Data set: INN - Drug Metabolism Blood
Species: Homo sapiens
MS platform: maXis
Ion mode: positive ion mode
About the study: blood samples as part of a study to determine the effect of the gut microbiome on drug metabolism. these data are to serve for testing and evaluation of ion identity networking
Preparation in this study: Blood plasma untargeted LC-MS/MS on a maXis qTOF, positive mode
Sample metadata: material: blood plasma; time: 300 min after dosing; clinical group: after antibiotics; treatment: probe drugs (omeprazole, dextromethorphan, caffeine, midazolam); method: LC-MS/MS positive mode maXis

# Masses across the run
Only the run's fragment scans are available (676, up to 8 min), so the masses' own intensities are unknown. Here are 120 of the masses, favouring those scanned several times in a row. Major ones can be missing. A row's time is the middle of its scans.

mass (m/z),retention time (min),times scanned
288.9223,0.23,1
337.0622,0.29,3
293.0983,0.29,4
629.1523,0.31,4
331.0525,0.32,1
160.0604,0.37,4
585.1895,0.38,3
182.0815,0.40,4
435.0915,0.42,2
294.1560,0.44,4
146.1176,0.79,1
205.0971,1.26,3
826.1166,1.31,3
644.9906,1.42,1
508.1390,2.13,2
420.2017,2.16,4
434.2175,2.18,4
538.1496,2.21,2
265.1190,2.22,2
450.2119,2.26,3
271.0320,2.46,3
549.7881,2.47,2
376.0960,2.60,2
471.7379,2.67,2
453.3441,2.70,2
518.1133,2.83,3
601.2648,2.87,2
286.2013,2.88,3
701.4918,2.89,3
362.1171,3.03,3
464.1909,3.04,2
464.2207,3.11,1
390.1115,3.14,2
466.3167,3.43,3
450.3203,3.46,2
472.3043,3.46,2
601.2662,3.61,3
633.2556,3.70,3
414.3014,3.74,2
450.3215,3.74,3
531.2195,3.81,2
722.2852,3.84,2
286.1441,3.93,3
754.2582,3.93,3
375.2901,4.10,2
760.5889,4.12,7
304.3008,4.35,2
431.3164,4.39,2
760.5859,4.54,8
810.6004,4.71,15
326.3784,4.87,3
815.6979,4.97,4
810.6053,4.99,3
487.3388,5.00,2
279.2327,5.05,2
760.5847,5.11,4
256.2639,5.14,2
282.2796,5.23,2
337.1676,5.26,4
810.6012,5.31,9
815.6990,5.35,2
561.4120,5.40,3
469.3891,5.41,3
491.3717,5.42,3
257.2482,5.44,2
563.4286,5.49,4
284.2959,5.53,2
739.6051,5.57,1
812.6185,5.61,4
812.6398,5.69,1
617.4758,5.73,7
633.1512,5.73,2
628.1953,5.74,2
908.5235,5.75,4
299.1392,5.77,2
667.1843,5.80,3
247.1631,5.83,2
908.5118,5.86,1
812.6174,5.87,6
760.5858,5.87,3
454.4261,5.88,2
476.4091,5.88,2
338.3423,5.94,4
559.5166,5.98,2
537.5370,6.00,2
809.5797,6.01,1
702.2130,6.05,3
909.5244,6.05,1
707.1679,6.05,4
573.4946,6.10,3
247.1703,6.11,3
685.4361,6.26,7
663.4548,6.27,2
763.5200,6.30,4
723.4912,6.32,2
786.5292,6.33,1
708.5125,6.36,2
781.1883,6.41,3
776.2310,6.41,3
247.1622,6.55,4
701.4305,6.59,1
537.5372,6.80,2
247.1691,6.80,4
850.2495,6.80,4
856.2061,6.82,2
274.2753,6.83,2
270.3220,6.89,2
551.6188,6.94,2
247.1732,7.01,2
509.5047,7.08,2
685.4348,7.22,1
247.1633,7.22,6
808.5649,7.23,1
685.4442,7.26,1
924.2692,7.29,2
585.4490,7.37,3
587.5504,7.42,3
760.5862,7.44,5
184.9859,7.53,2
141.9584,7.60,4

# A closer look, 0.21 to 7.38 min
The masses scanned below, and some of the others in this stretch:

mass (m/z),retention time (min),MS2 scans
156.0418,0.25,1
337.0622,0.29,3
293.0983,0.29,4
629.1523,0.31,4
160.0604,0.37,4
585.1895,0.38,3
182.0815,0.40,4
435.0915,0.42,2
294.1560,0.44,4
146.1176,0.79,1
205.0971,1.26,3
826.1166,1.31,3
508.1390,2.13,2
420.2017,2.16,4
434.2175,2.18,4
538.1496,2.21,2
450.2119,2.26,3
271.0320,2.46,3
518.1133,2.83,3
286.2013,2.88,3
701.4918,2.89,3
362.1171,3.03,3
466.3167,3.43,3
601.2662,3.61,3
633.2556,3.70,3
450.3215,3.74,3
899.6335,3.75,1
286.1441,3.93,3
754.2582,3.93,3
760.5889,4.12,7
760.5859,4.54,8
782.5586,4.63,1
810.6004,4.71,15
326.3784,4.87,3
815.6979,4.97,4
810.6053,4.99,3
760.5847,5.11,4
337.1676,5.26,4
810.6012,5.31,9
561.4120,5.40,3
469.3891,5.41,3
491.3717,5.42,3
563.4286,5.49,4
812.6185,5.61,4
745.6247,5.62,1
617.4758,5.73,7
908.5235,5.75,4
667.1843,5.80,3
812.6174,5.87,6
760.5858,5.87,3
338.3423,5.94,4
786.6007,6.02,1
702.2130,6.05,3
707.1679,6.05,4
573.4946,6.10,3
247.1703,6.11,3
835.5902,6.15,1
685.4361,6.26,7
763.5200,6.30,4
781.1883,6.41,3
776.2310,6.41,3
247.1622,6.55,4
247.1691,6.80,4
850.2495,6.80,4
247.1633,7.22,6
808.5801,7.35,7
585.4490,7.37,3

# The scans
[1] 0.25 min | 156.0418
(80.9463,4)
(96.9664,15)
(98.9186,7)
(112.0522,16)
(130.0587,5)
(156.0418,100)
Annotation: Mass differences fit CO2 to 112.0522. Ion formula probably C3H11NO4P+.

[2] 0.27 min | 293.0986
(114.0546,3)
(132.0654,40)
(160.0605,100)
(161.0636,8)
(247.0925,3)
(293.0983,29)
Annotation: Neutral losses: CH2O2 (formic acid (or H2O + CO)) to 247.0925. [M+H]+ of EDTA (C10H16N2O8); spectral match. O=C(O)CN(CCN(CC(=O)O)CC(=O)O)CC(=O)O. (Organic acids and derivatives > Carboxylic acids and derivatives)

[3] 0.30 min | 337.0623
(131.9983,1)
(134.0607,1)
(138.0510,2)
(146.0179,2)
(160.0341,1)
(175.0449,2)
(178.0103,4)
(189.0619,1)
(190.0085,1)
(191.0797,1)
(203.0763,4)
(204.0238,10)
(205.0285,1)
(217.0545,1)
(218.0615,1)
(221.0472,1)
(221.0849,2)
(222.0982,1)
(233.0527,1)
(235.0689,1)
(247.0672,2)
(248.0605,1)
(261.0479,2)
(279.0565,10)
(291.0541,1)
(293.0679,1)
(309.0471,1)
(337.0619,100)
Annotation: Appears at about the same time as scan 2, and the two masses fit one molecule, C10H16N2O8, as [M+H]+ there and [M+2Na-H]+ here. Without that clue: Mass differences fit CH2O2 to 291.0541. Tentative formulas, best first: C13H13N4O5S+, score 0.09.

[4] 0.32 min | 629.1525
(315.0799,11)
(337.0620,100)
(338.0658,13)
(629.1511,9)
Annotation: Tentative formulas, best first: C30H29O15+, score 0.30.

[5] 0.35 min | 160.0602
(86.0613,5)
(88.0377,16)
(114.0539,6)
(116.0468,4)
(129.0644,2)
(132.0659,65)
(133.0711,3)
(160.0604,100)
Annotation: Mass differences fit CO to 132.0659. Ion formula C6H10NO4+; adduct and structure open. This scan alone may not settle the call.

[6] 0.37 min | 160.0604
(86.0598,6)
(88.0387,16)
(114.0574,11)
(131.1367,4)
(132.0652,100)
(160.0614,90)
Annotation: Mass differences fit CO to 132.0652. Ion formula C6H10NO4+; adduct and structure open. This scan alone may not settle the call.
Chance of each structure: 2-(2-oxomorpholin-4-yl)acetic acid, O=C(O)CN1CCOC(=O)C1 as [M+H]+ 9%; N-(2-hydroxyethyl)iminodiacetic acid, O=C(O)CN(CCO)CC(=O)O as [M+H-H2O]+ 6%; not listed 85%

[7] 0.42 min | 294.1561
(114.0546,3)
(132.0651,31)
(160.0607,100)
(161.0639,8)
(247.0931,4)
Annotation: Assigned product ions: 160.0607 C6H10NO4+, 132.0651 C5H10NO3+. Ion C12H24NO7+, likely [M+H]+ of C12H23NO7; structure open.

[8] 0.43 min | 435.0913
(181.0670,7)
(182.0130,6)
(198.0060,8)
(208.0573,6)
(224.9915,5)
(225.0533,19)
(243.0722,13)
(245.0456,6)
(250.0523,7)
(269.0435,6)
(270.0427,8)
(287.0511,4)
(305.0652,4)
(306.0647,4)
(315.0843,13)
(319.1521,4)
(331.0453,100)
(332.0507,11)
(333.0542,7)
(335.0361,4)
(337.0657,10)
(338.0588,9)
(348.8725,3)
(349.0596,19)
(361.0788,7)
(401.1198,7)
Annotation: Peaks explained: 349.0596 C16H13O9+, 331.0453 C16H11O8+, 315.0843 C17H15O6+, 245.0456 C13H9O5+, 225.0533 C14H9O3+, 181.0670 C13H9O+. Ion formula probably C20H19O11+.

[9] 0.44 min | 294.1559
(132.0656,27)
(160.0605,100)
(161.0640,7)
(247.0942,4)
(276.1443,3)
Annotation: Assigned product ions: 160.0605 C6H10NO4+, 132.0656 C5H10NO3+. Ion C12H24NO7+, likely [M+H]+ of C12H23NO7; structure open. Likely class: Carboxylic acids and derivatives.

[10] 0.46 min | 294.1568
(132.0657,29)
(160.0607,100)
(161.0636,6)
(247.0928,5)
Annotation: Peaks explained: 160.0607 C6H10NO4+, 132.0657 C5H10NO3+. Ion C12H24NO7+, likely [M+H]+ of C12H23NO7; structure open.

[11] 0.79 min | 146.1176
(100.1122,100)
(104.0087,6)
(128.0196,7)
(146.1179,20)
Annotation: Ion formula C7H16NO2+; adduct and structure open. Likely class: Carboxylic acids and derivatives.

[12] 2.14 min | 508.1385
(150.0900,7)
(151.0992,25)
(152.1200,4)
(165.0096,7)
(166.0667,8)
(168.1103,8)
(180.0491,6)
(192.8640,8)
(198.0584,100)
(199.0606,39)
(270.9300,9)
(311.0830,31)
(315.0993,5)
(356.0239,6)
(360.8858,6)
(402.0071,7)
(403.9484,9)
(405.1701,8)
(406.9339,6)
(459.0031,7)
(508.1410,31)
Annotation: Assigned ions: 405.1701 C20H25N2O7+, 198.0584 C9H12NO2S+, 150.0900 C9H12NO+. Ion formula probably C22H26N3O9S+.
Chance of each structure for C22H25N3O9S [M+H]+: COc1c(C)cnc(CS(=O)c2nc3ccc(OC4OC(C(=O)O)C(O)C(O)C4O)cc3[nH]2)c1C (in silico) 14%; not listed 86%

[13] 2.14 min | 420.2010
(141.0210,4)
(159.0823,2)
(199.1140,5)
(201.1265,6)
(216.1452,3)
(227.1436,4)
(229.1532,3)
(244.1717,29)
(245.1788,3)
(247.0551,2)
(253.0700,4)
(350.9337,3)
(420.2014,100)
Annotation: Mass differences fit C6H8O6 to 244.1717. Assigned product ions: 253.0700 C12H13O6+, 244.1717 C16H22NO+, 201.1265 C14H17O+, 199.1140 C14H15O+. Tentatively O=C(O)C1OC(Oc2ccc3c(c2)C24CCCCC2C(C3)NCC4)C(O)C(O)C1O or a related isomer (C22H29NO7, [M+H]+). Likely class: Morphinans.

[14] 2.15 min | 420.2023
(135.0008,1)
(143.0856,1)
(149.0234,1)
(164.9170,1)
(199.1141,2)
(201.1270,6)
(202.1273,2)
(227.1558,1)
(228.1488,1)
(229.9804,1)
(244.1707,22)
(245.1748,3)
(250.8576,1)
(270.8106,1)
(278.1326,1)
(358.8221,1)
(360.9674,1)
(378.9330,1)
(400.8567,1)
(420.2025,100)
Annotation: Mass differences fit C6H8O6 to 244.1707. Fragments: 244.1707 C16H22NO+, 201.1270 C14H17O+, 199.1141 C14H15O+, 149.0234 C8H5O3+. Tentatively O=C(O)C1OC(Oc2ccc3c(c2)C24CCCCC2C(C3)NCC4)C(O)C(O)C1O or a related isomer (C22H29NO7, [M+H]+).

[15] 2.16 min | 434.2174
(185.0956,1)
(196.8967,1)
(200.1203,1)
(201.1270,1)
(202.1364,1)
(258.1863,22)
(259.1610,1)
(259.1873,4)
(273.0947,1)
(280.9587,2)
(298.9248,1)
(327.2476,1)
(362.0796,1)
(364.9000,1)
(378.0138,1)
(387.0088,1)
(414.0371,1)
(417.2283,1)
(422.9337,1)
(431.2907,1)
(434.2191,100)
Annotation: Mass differences fit C6H8O6 to 258.1863. Ion formula probably C23H32NO7+. This scan alone may not settle the call.
Chance of each structure for C23H31NO7 [M+H]+: dextrorphan O-glucuronide, CN1CCC23CCCCC2C1Cc1ccc(OC2OC(C(=O)O)C(O)C(O)C2O)cc13 24%; CN1CCC23CCC1CC2CCc1ccc(OC2OC(C(=O)O)C(O)C(O)C2O)cc13 3%; not listed 73%

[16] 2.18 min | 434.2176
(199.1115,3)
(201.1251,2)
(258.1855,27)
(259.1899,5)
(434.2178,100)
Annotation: Mass differences fit C6H8O6 to 258.1855. Assigned product ions: 258.1855 C17H24NO+, 201.1251 C14H17O+, 199.1115 C14H15O+. Tentatively dextrorphan O-glucuronide, CN1CCC23CCCCC2C1Cc1ccc(OC2OC(C(=O)O)C(O)C(O)C2O)cc13 or a related isomer (C23H31NO7, [M+H]+). Likely class: Morphinans.

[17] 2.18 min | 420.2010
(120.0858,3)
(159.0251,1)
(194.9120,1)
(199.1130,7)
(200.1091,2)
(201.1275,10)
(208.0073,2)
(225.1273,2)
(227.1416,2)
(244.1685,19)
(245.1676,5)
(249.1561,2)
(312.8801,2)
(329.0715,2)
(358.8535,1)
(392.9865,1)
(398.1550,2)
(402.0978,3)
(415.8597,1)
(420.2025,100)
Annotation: Mass differences fit C6H8O6 to 244.1685. Tentatively O=C(O)C1OC(Oc2ccc3c(c2)C24CCCCC2C(C3)NCC4)C(O)C(O)C1O or a related isomer (C22H29NO7, [M+H]+). This scan alone may not settle the call.

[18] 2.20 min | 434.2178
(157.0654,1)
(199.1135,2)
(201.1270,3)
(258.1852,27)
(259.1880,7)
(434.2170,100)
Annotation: Mass differences fit C6H8O6 to 258.1852. Assigned product ions: 258.1852 C17H24NO+, 201.1270 C14H17O+, 199.1135 C14H15O+. Tentatively dextrorphan O-glucuronide, CN1CCC23CCCCC2C1Cc1ccc(OC2OC(C(=O)O)C(O)C(O)C2O)cc13 or a related isomer (C23H31NO7, [M+H]+). Likely class: Morphinans.

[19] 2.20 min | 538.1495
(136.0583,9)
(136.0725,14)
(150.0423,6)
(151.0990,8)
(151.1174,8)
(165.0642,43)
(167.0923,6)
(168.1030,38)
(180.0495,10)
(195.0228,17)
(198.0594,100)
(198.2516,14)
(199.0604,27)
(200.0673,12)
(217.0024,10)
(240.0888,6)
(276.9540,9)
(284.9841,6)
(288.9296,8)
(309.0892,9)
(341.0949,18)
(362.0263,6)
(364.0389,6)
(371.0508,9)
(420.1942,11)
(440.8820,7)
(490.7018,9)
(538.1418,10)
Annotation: Fragments: 200.0673 C7H10N3O4+, 168.1030 C9H14NO2+, 165.0642 C8H9N2O2+, 136.0725 C3H10N3O3+. Ion formula probably C23H28N3O10S+.

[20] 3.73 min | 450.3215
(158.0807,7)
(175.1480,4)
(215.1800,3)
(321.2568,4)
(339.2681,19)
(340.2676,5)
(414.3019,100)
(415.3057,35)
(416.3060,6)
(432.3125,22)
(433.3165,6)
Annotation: Fragments: 432.3125 C26H42NO4+, 414.3019 C26H40NO3+. C26H43NO5, seen as [M+H]+. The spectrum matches Glycoursodeoxycholic acid, CC(CCC(=O)NCC(=O)O)C1CCC2C3C(O)CC4CC(O)CCC4(C)C3CCC12C (MSI level 2). The isomer Glycohyodeoxycholic acid (CC(CCC(=O)NCC(=O)O)C1CCC2C3CC(O)C4CC(O)CCC4(C)C3CCC12C) fits about as well.

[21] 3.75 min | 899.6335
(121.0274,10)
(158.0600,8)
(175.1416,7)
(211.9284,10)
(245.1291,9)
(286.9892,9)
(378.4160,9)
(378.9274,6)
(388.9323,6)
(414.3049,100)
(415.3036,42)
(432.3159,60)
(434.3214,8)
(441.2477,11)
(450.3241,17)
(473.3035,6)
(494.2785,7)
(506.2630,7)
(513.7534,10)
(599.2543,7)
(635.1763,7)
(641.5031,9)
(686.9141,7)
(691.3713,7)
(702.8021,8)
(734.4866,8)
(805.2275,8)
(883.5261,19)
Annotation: Comes out with scan 20, and the two masses fit one molecule, C26H43NO5, as [M+H]+ there and [2M+H]+ here. So this ion is probably C52H87N2O10+.
Chance of each structure for C26H43NO5 [2M+H]+: Glycoursodeoxycholic acid, CC(CCC(=O)NCC(=O)O)C1CCC2C3C(O)CC4CC(O)CCC4(C)C3CCC12C 26%; glycodeoxycholic acid, CC(CCC(=O)NCC(=O)O)C1CCC2C3CCC4CC(O)CCC4(C)C3CC(O)C12C 12%; Glycohyodeoxycholic acid, CC(CCC(=O)NCC(=O)O)C1CCC2C3CC(O)C4CC(O)CCC4(C)C3CCC12C 6%; CC(CCC(=O)NCOC=O)C1CCC2C3C(O)CC4CC(O)CCC4(C)C3CCC12C 4%; not listed 52%

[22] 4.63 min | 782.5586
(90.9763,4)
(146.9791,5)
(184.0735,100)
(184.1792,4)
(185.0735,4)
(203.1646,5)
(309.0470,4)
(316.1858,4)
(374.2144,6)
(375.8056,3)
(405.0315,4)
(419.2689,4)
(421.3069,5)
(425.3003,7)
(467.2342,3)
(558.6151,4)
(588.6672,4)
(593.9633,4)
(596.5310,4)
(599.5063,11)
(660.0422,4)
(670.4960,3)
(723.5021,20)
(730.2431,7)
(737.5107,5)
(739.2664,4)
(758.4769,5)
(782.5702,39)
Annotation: Ion formula probably C42H82NNaO8P+. This ion alone may not settle the call.

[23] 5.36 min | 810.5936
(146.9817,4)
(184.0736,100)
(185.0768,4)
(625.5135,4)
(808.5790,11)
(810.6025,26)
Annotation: Ion C46H85NO8P+, likely [M+H]+ of C46H84NO8P; structure open. Likely class: Glycerophospholipids.

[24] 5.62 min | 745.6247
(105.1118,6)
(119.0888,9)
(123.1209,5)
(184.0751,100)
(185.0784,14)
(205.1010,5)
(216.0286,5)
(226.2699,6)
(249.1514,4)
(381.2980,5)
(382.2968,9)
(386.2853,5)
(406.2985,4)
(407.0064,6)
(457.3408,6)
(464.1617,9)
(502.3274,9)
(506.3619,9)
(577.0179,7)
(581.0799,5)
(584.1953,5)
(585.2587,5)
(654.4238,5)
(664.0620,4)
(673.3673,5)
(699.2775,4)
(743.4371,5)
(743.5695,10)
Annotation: sphingomyelin; SM 37:1;O2; C42H85N2O6P; [M+H]+.

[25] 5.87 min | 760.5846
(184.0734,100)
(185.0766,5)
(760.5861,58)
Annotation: Ion C42H83NO8P+, likely [M+H]+ of C42H82NO8P; structure open.

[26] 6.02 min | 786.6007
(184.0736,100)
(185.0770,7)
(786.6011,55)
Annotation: Ion formula C44H85NO8P+; adduct and structure open. Likely class: Glycerophospholipids.

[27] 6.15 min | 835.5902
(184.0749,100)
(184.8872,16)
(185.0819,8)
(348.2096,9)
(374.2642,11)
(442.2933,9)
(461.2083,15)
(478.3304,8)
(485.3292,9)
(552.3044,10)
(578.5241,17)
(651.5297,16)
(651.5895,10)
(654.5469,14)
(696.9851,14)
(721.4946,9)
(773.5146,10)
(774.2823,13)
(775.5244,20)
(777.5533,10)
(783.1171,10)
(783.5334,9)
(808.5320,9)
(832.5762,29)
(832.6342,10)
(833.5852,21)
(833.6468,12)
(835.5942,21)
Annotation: Ion formula probably C47H84N2O8P+.

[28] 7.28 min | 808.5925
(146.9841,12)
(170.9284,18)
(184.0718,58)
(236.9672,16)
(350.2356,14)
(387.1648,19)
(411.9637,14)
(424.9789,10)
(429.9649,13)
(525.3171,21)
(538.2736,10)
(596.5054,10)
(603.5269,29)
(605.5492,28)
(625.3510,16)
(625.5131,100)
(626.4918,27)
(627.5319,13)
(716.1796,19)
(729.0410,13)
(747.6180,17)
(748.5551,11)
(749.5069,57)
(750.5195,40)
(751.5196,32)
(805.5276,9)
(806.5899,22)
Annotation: Ion formula probably C44H84NNaO8P+. This scan alone may not settle the call.

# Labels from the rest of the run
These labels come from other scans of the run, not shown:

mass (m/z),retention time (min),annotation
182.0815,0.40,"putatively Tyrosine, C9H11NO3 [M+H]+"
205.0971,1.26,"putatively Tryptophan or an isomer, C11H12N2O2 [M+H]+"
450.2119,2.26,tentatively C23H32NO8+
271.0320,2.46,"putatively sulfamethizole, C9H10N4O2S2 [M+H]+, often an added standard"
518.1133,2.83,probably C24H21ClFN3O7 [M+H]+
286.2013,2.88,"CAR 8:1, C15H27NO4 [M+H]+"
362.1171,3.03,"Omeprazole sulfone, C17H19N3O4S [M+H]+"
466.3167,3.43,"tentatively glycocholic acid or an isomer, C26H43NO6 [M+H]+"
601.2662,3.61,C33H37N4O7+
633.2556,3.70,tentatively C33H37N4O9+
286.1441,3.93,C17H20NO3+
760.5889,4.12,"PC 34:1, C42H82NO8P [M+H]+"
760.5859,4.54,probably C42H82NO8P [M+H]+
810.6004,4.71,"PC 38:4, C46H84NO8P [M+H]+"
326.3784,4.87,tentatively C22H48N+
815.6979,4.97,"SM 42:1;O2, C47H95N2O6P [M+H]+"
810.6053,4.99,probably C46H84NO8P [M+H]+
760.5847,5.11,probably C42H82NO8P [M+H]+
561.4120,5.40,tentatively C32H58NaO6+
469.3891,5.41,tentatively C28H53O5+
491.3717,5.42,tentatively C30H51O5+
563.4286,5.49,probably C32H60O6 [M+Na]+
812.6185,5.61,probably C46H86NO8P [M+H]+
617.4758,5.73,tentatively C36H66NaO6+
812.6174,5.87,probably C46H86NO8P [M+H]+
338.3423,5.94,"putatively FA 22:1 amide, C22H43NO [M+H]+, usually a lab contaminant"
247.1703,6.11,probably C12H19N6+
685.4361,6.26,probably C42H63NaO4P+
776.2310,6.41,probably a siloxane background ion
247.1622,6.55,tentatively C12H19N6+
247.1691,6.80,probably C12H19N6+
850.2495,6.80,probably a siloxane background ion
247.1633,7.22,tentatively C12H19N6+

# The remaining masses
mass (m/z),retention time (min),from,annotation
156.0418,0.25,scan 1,tentatively C3H11NO4P+
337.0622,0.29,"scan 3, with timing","probably [M+2Na-H]+ of the molecule that gives 293.0983 (putatively EDTA), usually a lab contaminant"
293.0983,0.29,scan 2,"putatively EDTA, C10H16N2O8 [M+H]+, usually a lab contaminant"
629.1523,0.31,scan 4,unknown
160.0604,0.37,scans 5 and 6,probably C6H10NO4+
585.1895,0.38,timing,"probably [2M+H]+ of the molecule that gives 293.0983 (putatively EDTA), usually a lab contaminant"
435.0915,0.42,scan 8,tentatively C20H19O11+
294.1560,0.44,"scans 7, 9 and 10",probably C12H23NO7 [M+H]+
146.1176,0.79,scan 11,C7H16NO2+
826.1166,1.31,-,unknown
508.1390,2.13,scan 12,tentatively C22H26N3O9S+
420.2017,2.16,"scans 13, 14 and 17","tentatively O=C(O)C1OC(Oc2ccc3c(c2)C24CCCCC2C(C3)NCC4)C(O)C(O)C1O or an isomer, C22H29NO7 [M+H]+"
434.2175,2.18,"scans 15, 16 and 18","tentatively dextrorphan O-glucuronide or an isomer, C23H31NO7 [M+H]+"
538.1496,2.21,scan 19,tentatively C23H28N3O10S+
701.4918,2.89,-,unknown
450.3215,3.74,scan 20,"putatively Glycoursodeoxycholic acid or an isomer, C26H43NO5 [M+H]+"
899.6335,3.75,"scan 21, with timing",probably [2M+H]+ of the molecule that gives 450.3215 (putatively Glycoursodeoxycholic acid or an isomer)
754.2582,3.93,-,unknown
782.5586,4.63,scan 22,tentatively C42H82NNaO8P+
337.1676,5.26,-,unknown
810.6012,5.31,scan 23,probably C46H84NO8P [M+H]+
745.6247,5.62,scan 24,"SM 37:1;O2, C42H85N2O6P [M+H]+"
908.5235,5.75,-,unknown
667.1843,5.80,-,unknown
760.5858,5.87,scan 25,probably C42H82NO8P [M+H]+
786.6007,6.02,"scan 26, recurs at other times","C44H85NO8P+ (perhaps background, or a peak's tail)"
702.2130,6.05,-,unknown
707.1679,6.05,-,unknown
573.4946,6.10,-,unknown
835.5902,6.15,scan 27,tentatively C47H84N2O8P+
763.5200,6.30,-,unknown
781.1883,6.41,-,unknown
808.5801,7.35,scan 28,tentatively C44H84NNaO8P+
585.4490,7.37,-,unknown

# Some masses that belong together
- At 0.29 min, 3 masses probably come from one molecule, putatively EDTA (C10H16N2O8), usually a lab contaminant: 293.0983 [M+H]+, 337.0622 [M+2Na-H]+ and 585.1895 [2M+H]+.
- At 3.74 min, 2 masses probably come from one molecule, putatively Glycoursodeoxycholic acid or an isomer (C26H43NO5): 450.3215 [M+H]+ and 899.6335 [2M+H]+.